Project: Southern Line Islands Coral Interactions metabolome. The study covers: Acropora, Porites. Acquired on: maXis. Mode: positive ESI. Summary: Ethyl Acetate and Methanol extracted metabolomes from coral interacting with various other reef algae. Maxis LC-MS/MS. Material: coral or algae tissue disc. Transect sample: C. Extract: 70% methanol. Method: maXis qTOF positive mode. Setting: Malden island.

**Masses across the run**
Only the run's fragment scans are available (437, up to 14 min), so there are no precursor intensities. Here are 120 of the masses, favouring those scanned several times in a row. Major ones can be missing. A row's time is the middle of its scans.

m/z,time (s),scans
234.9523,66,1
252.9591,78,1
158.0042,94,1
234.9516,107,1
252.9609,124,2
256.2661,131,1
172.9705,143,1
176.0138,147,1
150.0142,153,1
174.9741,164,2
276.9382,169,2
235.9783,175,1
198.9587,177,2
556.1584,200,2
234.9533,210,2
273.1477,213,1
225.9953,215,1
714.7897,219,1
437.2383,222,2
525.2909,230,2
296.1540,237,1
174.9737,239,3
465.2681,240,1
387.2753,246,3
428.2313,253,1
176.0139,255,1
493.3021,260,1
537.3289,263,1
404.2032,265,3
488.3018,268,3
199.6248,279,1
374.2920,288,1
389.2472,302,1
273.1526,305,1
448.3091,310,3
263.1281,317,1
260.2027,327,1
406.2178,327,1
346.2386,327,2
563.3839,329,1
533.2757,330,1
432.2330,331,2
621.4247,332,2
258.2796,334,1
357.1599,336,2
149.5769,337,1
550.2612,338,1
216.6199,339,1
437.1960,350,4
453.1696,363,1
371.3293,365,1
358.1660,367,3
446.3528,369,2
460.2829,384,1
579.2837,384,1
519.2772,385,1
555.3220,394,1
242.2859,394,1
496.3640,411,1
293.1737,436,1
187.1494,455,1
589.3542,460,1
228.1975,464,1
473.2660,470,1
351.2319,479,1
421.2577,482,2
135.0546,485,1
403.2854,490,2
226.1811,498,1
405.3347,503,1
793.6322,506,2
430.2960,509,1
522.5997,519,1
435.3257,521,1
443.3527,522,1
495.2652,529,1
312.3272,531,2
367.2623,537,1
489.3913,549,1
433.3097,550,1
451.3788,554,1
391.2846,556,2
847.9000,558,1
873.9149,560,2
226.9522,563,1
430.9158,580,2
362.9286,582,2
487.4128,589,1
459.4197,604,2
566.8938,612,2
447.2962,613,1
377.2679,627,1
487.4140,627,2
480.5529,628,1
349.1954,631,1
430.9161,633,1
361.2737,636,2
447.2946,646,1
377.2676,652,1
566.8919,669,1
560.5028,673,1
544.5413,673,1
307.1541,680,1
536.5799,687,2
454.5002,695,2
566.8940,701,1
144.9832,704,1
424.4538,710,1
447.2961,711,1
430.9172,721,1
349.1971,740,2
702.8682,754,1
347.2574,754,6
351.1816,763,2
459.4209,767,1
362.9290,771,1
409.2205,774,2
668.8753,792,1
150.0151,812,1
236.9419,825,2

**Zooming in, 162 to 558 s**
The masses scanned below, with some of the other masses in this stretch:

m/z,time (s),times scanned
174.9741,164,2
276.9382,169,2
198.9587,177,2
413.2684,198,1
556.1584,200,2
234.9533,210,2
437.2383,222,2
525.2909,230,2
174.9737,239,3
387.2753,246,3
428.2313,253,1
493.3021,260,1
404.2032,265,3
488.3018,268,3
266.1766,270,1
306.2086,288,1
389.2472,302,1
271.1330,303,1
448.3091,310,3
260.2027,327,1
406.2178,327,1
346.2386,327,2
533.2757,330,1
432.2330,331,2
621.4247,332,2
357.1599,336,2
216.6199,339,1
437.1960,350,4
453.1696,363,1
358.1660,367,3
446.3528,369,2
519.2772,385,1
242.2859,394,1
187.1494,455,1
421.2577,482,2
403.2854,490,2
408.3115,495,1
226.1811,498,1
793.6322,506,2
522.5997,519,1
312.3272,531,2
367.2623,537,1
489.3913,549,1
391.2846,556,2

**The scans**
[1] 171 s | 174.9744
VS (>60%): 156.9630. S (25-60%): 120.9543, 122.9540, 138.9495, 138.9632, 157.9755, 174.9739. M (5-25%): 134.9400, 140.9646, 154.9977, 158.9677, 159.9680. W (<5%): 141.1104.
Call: Reads as inorganic or metal-containing ion. This scan alone may not settle the call.

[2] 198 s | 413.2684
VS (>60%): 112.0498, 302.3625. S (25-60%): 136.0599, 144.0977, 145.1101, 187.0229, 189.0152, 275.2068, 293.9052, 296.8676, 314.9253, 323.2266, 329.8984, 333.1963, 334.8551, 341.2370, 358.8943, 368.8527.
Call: Tentative composition C24H38NaO4+. This ion alone may not settle the call. Some main peaks are unassigned, so the spectrum may be mixed.

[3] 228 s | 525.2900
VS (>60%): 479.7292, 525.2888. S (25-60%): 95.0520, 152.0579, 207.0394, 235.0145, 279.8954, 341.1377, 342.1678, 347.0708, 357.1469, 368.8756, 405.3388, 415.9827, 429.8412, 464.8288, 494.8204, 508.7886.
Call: Tentative composition C22H46NaO12+. This ion alone may not settle the call. Some main peaks are unassigned, so the spectrum may be mixed.

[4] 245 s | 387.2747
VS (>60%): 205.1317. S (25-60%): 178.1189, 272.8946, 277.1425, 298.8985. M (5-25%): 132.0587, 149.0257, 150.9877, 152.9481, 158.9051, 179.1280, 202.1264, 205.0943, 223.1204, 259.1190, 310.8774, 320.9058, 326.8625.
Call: Composition C20H36N4NaO2+; not identified further. This scan alone may not settle the call.

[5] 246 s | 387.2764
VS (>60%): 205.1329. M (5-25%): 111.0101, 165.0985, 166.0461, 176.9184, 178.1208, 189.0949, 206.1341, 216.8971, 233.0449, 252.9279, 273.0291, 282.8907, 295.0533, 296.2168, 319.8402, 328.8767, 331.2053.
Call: Composition C20H36N4NaO2+; not identified further. This scan alone may not settle the call.
Peaks: 165.0985 = C7H14N2NaO+

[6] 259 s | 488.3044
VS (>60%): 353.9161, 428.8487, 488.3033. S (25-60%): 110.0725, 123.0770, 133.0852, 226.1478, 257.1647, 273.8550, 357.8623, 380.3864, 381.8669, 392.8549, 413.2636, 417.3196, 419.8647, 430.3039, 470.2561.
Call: Tentative composition C26H43NNaO6+. This ion alone may not settle the call. Some main peaks are unassigned, so the spectrum may be mixed.

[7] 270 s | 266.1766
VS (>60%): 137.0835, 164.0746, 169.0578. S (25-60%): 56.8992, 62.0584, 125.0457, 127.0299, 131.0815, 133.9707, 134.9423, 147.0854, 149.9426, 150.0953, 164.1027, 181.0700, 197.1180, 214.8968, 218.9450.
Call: Tentative composition C15H24NO3+. Some main peaks are unassigned, so the spectrum may be mixed.

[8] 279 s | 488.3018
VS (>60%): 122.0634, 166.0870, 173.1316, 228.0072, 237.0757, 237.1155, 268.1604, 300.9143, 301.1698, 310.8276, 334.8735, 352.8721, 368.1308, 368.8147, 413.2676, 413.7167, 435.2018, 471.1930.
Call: Tentative composition C26H43NNaO6+. This ion alone may not settle the call. Some main peaks are unassigned, so the spectrum may be mixed.

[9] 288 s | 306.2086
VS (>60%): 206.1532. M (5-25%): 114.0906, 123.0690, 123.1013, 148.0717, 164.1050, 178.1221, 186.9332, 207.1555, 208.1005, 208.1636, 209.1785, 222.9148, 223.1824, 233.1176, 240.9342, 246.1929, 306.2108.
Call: Tentative composition C18H28NO3+.
Peaks: 114.0906 = C6H12NO+ | 178.1221 = C11H16NO+ | 206.1532 = C13H20NO+ | 233.1176 = C14H17O3+

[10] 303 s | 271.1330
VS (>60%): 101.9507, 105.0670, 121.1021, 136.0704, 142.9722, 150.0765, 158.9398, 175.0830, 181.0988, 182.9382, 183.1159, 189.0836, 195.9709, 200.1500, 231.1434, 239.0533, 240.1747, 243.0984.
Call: Tentative composition C15H20NaO3+. This ion alone may not settle the call. Some main peaks are unassigned, so the spectrum may be mixed.

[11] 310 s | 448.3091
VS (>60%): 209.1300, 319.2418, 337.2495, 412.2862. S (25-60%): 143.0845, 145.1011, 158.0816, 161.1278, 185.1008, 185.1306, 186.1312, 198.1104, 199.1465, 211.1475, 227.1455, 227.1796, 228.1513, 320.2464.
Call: Likely glycocholic acid, CC(CCC(=O)NCC(=O)O)C1CCC2C3C(O)CC4CC(O)CCC4(C)C3CC(O)C12C or a close isomer (C26H43NO6, [M+H-H2O]+). Class: Steroids and steroid derivatives.
Peaks: 143.0845 = C11H11+ | 145.1011 = C11H13+ | 158.0816 = C7H12NO3+ | 185.1306 = C14H17+ | 198.1104 = C10H16NO3+ | 199.1465 = C15H19+ | 209.1300 = C16H17+ | 211.1475 = C16H19+ | 227.1455 = C16H19O+ | 227.1796 = C17H23+ | 319.2418 = C24H31+ | 337.2495 = C24H33O+ | 412.2862 = C26H38NO3+

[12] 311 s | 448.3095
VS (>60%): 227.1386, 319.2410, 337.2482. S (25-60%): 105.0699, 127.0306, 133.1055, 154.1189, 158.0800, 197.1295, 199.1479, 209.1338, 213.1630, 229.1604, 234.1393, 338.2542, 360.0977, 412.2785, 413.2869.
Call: Composition C26H42NO5+; not identified further.

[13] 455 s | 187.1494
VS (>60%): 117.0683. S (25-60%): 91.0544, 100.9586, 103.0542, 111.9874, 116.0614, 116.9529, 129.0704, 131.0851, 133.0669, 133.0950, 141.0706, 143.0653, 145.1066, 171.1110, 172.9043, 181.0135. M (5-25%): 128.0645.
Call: Tentative composition C14H19+. This spectrum alone may not be enough to confirm it. Some main peaks are unassigned, so the spectrum may be mixed.

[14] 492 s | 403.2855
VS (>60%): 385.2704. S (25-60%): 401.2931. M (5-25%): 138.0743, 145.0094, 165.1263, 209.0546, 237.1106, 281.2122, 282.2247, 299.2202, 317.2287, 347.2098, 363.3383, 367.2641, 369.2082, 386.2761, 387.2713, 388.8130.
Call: Tentative composition C25H39O4+.

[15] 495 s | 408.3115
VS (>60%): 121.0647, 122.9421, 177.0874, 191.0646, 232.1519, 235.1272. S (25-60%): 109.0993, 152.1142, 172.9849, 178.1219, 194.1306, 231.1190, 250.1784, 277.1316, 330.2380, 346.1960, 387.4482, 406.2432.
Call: Tentative composition C24H42NO4+. Some main peaks are unassigned, so the spectrum may be mixed.

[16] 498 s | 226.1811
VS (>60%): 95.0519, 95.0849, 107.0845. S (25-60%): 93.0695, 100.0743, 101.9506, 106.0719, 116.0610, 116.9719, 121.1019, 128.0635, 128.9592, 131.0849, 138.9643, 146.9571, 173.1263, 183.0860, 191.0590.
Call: Tentative composition C13H24NO2+. Some main peaks are unassigned, so the spectrum may be mixed.

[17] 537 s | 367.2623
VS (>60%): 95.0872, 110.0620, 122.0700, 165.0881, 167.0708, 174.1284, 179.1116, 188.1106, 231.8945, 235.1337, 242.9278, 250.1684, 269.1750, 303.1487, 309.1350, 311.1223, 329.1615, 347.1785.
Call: Tentative composition C23H36NaO2+. This ion alone may not settle the call. Some main peaks are unassigned, so the spectrum may be mixed.

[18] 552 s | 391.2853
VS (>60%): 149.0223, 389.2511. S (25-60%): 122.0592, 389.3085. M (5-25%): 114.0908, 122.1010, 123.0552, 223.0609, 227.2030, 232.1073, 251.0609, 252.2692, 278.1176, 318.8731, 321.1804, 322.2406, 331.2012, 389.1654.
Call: Tentative composition C24H39O4+. Some main peaks are unassigned, so the spectrum may be mixed.

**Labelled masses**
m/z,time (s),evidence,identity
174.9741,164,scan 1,probably an inorganic or metal-containing ion
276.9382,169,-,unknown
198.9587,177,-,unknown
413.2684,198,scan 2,tentatively C24H38NaO4+ (the spectrum may be mixed)
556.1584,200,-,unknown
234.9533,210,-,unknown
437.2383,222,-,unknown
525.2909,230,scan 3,tentatively C22H46NaO12+ (the spectrum may be mixed)
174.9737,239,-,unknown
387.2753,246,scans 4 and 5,probably C20H36N4NaO2+
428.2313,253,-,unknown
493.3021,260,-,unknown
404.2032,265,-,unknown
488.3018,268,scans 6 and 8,tentatively C26H43NNaO6+ (the spectrum may be mixed)
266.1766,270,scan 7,tentatively C15H24NO3+ (the spectrum may be mixed)
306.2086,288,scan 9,tentatively C18H28NO3+
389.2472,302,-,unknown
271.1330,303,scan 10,tentatively C15H20NaO3+ (the spectrum may be mixed)
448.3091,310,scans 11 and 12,"likely glycocholic acid or an isomer, C26H43NO6 [M+H-H2O]+"
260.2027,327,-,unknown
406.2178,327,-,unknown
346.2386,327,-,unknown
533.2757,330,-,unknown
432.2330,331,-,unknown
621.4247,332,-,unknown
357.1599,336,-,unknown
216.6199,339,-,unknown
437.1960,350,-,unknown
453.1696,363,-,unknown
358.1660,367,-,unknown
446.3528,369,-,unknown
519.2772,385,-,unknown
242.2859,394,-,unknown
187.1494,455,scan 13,tentatively C14H19+ (the spectrum may be mixed)
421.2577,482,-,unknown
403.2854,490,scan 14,tentatively C25H39O4+
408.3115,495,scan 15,tentatively C24H42NO4+ (the spectrum may be mixed)
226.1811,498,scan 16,tentatively C13H24NO2+ (the spectrum may be mixed)
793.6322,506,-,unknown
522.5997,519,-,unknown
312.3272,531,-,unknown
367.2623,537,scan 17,tentatively C23H36NaO2+ (the spectrum may be mixed)
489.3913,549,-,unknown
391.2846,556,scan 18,tentatively C24H39O4+ (the spectrum may be mixed)